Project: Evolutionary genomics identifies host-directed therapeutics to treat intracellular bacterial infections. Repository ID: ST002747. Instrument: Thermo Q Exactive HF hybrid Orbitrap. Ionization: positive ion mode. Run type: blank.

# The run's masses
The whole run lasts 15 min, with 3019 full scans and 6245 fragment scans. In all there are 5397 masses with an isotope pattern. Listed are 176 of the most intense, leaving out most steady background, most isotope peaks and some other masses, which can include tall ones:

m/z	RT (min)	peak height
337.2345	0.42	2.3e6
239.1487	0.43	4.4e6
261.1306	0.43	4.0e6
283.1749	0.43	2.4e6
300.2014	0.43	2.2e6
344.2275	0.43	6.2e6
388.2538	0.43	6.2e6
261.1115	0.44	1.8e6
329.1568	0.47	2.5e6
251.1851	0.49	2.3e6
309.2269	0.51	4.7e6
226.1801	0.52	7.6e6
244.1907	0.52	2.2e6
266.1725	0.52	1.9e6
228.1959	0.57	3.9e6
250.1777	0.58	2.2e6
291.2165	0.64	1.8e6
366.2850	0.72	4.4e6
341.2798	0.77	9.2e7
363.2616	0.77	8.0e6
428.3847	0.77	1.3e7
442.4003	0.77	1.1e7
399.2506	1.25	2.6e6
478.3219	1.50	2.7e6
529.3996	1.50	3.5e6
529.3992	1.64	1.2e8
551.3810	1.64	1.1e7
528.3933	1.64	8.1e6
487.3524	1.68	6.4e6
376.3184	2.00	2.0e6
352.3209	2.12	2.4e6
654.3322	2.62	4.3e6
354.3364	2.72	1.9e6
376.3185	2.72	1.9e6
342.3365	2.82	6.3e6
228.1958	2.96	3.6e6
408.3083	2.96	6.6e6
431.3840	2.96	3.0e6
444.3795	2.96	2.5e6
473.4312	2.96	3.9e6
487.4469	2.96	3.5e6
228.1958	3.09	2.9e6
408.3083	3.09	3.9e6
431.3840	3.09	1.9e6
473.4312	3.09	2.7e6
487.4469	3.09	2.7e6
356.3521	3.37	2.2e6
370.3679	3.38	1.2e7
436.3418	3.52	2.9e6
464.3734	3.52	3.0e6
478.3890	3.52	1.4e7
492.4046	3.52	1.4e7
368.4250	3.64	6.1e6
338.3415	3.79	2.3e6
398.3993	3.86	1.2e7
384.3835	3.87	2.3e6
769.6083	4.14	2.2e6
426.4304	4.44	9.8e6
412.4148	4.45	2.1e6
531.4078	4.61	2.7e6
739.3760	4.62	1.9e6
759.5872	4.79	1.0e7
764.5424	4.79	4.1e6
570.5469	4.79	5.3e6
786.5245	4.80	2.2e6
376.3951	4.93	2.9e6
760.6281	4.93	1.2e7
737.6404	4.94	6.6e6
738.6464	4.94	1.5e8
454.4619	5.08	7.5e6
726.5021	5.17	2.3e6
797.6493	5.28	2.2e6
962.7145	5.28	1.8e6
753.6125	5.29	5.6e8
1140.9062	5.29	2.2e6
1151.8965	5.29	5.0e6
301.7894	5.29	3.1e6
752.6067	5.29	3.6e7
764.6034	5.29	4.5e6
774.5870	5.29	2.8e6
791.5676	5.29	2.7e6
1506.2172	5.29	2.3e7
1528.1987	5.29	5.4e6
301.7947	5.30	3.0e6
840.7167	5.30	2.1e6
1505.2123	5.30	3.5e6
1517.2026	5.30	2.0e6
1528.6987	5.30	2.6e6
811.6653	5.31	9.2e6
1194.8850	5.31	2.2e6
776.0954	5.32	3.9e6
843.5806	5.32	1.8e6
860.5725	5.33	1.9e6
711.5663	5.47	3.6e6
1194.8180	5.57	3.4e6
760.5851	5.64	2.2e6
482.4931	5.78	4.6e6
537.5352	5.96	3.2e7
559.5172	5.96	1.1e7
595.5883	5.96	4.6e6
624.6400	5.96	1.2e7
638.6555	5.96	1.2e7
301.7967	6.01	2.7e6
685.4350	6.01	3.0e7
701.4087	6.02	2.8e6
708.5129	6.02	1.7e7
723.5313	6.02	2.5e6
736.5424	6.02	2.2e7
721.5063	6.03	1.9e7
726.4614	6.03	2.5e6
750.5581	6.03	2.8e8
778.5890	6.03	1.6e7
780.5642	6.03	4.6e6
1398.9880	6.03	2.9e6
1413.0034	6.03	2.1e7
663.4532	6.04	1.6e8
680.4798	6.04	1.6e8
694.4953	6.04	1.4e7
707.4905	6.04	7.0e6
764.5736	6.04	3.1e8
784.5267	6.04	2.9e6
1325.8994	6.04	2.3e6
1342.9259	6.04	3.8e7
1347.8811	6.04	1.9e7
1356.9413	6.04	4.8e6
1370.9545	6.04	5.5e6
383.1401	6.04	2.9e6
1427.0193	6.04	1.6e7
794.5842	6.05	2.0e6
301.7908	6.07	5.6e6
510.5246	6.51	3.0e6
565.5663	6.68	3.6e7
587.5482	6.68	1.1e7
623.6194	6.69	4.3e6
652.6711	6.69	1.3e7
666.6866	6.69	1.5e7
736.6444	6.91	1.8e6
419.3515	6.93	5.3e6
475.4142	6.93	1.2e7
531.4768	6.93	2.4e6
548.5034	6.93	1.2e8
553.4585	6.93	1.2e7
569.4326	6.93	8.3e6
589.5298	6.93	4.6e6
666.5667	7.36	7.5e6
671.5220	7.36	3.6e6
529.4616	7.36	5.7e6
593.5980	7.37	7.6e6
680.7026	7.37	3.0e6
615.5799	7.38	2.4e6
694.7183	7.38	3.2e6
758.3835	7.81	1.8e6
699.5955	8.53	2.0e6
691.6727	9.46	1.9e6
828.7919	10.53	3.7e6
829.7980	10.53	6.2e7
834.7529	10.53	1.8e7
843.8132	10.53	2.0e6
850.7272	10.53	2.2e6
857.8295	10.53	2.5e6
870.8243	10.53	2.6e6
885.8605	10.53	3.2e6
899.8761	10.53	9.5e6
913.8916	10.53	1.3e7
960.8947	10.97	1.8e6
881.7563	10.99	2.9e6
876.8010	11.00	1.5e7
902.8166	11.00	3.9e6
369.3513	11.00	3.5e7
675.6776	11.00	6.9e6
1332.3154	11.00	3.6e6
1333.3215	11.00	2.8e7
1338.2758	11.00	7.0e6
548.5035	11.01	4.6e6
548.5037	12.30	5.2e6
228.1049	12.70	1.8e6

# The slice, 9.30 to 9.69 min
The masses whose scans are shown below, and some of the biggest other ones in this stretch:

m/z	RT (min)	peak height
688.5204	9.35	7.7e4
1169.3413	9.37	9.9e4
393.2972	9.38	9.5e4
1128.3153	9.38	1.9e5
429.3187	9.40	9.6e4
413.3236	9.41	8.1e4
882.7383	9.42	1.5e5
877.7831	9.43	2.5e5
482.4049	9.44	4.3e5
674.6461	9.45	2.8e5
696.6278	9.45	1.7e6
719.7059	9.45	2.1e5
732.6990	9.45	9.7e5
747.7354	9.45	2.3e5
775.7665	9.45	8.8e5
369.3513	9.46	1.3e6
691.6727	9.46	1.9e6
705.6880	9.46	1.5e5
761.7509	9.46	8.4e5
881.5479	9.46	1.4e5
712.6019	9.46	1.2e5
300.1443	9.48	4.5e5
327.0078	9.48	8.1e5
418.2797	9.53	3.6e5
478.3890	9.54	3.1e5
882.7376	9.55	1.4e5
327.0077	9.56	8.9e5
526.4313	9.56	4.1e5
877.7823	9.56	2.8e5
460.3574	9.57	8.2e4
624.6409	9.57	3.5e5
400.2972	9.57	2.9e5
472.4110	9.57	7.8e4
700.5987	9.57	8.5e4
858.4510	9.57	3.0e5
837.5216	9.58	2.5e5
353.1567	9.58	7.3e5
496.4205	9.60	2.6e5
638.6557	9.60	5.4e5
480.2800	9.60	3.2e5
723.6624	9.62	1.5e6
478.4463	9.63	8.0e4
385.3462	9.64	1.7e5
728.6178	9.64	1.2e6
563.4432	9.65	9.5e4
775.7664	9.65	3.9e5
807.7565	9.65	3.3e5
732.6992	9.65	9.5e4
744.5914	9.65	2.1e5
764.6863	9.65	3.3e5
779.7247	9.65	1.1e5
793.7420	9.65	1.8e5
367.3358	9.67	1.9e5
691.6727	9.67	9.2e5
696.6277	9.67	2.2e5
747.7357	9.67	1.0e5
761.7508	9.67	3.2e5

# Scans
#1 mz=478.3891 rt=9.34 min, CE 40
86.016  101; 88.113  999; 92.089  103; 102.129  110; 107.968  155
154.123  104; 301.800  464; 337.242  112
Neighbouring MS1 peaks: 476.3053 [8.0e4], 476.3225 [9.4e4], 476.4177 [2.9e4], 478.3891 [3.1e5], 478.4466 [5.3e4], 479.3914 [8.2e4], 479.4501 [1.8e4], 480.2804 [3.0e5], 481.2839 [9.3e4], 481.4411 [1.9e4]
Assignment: Best ion formula, uncertain: C29H52NO4+.
Peak assignments:
154.123 C9H16NO+
102.129 C6H16N+
88.113 C5H14N+

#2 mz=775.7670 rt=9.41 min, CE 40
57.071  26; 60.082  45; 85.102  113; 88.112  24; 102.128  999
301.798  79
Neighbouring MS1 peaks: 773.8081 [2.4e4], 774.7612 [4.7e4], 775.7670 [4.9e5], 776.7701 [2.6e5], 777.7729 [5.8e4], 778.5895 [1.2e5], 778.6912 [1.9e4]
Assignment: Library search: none. No confident formula. Small ions: 102.128 C6H16N+, 85.102 C6H13+.

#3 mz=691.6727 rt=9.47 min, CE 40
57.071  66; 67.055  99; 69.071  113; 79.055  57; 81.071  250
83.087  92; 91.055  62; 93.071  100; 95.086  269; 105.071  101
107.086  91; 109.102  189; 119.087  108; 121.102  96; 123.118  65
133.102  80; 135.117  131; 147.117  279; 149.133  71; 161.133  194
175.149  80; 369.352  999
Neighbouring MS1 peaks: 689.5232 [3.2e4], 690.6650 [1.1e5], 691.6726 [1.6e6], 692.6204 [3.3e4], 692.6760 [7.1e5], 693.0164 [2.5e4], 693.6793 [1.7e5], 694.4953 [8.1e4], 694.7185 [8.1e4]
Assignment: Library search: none. No confident formula. Small ions: 161.133 C12H17+, 149.133 C11H17+, 135.117 C10H15+, 133.102 C10H13+, 123.118 C9H15+, 121.102 C9H13+, 119.087 C9H11+, 109.102 C8H13+, 107.086 C8H11+, 105.071 C8H9+, 95.086 C7H11+, 93.071 C7H9+, 91.055 C7H7+, 83.087 C6H11+, 81.071 C6H9+.

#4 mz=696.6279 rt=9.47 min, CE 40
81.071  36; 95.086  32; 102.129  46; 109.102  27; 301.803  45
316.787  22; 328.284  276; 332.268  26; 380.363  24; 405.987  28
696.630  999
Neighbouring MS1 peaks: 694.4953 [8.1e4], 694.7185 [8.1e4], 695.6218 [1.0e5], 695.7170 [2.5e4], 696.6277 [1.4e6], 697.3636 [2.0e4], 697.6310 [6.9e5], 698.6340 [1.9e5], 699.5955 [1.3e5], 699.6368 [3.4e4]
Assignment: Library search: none. No confident formula. Small ions: 109.102 C8H13+, 102.129 C6H16N+, 95.086 C7H11+, 81.071 C6H9+.

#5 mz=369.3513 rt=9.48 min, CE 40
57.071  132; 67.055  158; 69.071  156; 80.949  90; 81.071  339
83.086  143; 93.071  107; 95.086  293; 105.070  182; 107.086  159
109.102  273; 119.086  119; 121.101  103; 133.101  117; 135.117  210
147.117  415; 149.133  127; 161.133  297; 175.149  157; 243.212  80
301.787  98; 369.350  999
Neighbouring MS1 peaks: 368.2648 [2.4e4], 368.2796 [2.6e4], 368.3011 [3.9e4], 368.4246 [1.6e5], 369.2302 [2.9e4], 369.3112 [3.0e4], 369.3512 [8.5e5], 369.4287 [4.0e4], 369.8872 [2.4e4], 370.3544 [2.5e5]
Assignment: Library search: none. No confident formula. Small ions: 149.133 C11H17+, 135.117 C10H15+, 133.101 C10H13+, 121.101 C9H13+, 119.086 C9H11+, 109.102 C8H13+, 107.086 C8H11+, 105.070 C8H9+, 95.086 C7H11+, 93.071 C7H9+, 83.086 C6H11+, 81.071 C6H9+, 69.071 C5H9+, 67.055 C5H7+, 57.071 C4H9+.

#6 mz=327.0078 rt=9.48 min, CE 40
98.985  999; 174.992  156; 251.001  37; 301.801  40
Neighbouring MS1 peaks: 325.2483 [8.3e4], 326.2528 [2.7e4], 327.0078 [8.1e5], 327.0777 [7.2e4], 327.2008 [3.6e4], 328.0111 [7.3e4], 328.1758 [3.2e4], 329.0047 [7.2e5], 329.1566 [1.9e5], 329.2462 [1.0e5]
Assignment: Best ion formula, uncertain: C9H19Cl3O4P+. Likely class: Organic phosphoric acids and derivatives.

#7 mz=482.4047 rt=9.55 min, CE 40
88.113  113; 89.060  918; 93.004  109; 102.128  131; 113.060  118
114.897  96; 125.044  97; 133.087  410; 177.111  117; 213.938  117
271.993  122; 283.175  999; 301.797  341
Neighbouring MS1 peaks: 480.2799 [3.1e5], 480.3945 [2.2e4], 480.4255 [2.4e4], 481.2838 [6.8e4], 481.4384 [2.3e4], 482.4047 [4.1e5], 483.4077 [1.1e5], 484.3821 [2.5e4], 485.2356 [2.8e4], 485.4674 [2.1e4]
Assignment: Best ion formula, uncertain: C25H56NO7+. The call may need more than this one scan.

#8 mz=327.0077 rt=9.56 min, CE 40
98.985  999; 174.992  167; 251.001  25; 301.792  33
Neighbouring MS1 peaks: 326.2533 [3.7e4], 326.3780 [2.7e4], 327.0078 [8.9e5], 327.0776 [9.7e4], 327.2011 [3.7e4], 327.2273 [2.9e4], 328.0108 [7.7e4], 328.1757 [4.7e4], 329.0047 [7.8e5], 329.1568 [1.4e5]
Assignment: Best ion formula, uncertain: C9H19Cl3O4P+.

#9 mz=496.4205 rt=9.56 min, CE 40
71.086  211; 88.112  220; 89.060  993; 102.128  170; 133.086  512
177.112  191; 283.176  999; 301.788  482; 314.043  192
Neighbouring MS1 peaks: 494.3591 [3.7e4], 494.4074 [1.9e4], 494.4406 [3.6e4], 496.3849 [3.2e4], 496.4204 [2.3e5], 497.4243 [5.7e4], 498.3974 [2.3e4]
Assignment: Composition C26H58NO7+; not identified further.
Peak assignments:
71.086 C5H11+

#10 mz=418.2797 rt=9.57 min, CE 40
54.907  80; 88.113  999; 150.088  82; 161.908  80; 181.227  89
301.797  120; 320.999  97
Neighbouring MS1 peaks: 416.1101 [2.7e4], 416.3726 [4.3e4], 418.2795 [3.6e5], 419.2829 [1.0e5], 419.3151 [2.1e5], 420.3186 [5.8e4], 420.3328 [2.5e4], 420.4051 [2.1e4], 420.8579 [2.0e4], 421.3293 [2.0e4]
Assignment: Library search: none. Tentative formulas, best first: C21H40NO7+, score 0.11. Small ions: 88.113 C5H14N+.

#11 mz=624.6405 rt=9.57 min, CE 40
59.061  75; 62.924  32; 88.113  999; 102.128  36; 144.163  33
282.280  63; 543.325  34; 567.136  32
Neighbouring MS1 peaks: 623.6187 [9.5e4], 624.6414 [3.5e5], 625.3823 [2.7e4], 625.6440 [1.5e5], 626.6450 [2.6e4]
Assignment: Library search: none. Tentative formulas, best first: C39H82N3O2+, score 0.28. Small ions: 88.113 C5H14N+, 59.061 C2H7N2+.

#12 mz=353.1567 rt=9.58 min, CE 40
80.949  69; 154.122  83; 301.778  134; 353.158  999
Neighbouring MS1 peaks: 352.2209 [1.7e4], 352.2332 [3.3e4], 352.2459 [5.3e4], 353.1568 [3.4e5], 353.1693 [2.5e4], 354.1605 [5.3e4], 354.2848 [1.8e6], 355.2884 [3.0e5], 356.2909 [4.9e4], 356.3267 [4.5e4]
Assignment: Composition C16H26NaO7+; not identified further. Another ion of the same compound would help confirm this.

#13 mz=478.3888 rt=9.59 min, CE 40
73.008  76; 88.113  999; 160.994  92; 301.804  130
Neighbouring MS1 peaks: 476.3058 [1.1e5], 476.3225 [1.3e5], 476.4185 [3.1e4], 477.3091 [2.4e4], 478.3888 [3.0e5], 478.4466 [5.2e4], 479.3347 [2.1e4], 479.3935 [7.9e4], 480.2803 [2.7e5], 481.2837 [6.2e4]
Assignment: Best ion formula, uncertain: C29H52NO4+. Likely class: Steroids and steroid derivatives.
Peak assignments:
88.113 C5H14N+

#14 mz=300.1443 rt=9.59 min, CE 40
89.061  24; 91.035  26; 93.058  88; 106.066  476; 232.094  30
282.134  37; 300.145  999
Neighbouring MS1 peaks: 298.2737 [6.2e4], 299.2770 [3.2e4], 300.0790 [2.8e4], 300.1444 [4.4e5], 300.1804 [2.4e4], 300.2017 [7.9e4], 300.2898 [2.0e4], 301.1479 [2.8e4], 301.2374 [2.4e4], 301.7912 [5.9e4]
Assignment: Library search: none. Tentative formulas, best first: C14H22NO6+, score 0.89. If right, neutral C14H21NO6, [M+H]+. Under C14H22NO6+: assigned product ions: 106.066 C7H8N+, 89.061 C4H9O2+.

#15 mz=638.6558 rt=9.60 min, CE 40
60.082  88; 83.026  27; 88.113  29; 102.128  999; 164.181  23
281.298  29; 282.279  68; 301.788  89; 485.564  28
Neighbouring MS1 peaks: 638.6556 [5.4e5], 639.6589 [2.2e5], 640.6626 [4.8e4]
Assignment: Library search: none. Tentative formulas, best first: C40H84N3O2+, score 0.39. Small ions: 102.128 C6H16N+, 60.082 C3H10N+.

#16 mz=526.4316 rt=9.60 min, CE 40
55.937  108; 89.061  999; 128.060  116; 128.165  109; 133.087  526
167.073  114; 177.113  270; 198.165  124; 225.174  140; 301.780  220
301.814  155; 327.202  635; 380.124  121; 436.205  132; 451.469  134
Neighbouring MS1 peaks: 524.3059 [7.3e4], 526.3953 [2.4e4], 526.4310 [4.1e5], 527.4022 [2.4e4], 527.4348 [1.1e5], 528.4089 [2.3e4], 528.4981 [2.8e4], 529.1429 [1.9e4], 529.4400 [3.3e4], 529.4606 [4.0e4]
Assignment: C27H60NO8+; most likely C27H56O8 as [M+NH4]+. No structure assigned. This scan alone may not settle the call.
Peak assignments:
327.202 C14H31O8+ loss of C13H29N
Chance of each structure for C27H56O8 [M+NH4]+:
21% CCCCCCCCCCCCCOCCOCCOCCOCCOCCOCCOCCO
5% CCCCCCCCCCCC(C)OCCOCCOCCOCCOCCOCCOCCO (in silico)
74% not listed

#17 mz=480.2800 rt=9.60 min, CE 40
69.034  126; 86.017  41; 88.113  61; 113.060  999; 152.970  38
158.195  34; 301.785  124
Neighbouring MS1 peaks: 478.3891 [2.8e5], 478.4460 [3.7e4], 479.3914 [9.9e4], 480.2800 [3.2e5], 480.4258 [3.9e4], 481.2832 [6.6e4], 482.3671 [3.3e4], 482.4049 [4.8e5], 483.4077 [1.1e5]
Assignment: Tentatively C=C(C)C(=O)OCCOCCOCCOCCOCCOCCOCCOC(=O)C(=C)C (C22H38O10, [M+NH4]+).
Peak assignments:
113.060 C6H9O2+
69.034 C4H5O+
Chance of each structure for C22H38O10 [M+NH4]+:
55% C=C(C)C(=O)OCCOCCOCCOCCOCCOCCOCCOC(=O)C(=C)C
45% not listed

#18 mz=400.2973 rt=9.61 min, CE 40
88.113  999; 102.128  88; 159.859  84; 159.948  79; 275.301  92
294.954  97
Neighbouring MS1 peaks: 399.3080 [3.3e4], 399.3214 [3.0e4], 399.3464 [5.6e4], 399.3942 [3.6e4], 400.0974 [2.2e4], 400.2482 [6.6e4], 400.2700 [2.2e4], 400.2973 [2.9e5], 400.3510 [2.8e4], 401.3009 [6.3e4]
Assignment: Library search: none. Tentative formulas, best first: C22H43NO3P+, score 0.14. Small ions: 102.128 C6H16N+, 88.113 C5H14N+.

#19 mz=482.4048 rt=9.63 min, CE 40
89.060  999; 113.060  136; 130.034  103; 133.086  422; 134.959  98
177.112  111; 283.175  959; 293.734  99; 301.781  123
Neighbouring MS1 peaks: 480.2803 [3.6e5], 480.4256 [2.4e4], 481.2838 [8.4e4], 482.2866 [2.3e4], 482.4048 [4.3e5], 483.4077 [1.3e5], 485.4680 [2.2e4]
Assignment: C25H56NO7+; most likely C25H52O7 as [M+NH4]+. No structure assigned. Likely class: Organooxygen compounds. This scan alone may not settle the call.
Peak assignments:
113.060 C6H9O2+

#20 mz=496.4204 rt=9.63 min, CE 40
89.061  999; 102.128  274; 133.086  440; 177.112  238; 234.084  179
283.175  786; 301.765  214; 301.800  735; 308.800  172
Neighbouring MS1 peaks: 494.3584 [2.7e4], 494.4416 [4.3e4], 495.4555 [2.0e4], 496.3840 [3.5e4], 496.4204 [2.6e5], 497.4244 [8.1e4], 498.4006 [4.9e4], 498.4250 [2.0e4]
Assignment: Best ion formula, uncertain: C26H58NO7+.

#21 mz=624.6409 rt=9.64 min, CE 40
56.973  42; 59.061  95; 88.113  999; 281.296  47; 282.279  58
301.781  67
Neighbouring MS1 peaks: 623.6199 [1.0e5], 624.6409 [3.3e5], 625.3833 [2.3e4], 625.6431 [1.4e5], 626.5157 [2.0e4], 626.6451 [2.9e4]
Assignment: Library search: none. Tentative formulas, best first: C39H82N3O2+, score 0.21. Small ions: 88.113 C5H14N+, 59.061 C2H7N2+.

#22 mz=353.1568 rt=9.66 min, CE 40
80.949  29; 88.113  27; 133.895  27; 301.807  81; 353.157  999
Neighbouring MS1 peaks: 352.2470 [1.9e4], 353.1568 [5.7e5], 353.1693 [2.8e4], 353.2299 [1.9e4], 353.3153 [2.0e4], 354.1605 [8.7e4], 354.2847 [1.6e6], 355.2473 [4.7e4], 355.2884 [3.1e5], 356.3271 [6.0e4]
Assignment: Composition C16H26NaO7+; not identified further. Another ion of the same compound would help confirm this.

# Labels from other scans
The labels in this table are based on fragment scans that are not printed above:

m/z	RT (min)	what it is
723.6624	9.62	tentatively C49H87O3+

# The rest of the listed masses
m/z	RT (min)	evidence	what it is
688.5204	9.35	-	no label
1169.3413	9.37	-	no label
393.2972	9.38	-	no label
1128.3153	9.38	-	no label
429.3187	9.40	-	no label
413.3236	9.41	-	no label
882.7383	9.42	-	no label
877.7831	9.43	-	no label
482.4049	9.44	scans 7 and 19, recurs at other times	probably C25H52O7 [M+NH4]+ (perhaps background, or a peak's tail)
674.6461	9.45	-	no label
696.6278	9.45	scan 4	no label
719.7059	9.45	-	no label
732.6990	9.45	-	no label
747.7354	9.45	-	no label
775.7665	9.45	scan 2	no label
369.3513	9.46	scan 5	no label
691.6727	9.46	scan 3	no label
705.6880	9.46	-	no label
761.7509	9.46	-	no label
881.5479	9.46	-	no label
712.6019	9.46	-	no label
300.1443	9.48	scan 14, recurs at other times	no label (perhaps background, or a peak's tail)
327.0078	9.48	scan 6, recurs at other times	tentatively C9H19Cl3O4P+ (perhaps background, or a peak's tail)
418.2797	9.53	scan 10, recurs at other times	no label (perhaps background, or a peak's tail)
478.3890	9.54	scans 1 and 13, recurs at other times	tentatively C29H52NO4+ (perhaps background, or a peak's tail)
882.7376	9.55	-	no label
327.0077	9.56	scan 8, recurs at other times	tentatively C9H19Cl3O4P+ (perhaps background, or a peak's tail)
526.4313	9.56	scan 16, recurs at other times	probably C27H56O8 [M+NH4]+ (perhaps background, or a peak's tail)
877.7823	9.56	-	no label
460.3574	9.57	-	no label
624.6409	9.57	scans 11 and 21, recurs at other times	no label (perhaps background, or a peak's tail)
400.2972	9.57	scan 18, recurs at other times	no label (perhaps background, or a peak's tail)
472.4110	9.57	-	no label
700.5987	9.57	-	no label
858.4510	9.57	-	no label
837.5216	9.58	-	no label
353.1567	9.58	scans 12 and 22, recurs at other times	probably C16H26NaO7+ (perhaps background, or a peak's tail)
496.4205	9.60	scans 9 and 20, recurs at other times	C26H58NO7+ (perhaps background, or a peak's tail)
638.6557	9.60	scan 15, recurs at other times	no label (perhaps background, or a peak's tail)
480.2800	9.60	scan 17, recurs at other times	tentatively C=C(C)C(=O)OCCOCCOCCOCCOCCOCCOCCOC(=O)C(=C)C, C22H38O10 [M+NH4]+, usually a lab contaminant (perhaps background, or a peak's tail)
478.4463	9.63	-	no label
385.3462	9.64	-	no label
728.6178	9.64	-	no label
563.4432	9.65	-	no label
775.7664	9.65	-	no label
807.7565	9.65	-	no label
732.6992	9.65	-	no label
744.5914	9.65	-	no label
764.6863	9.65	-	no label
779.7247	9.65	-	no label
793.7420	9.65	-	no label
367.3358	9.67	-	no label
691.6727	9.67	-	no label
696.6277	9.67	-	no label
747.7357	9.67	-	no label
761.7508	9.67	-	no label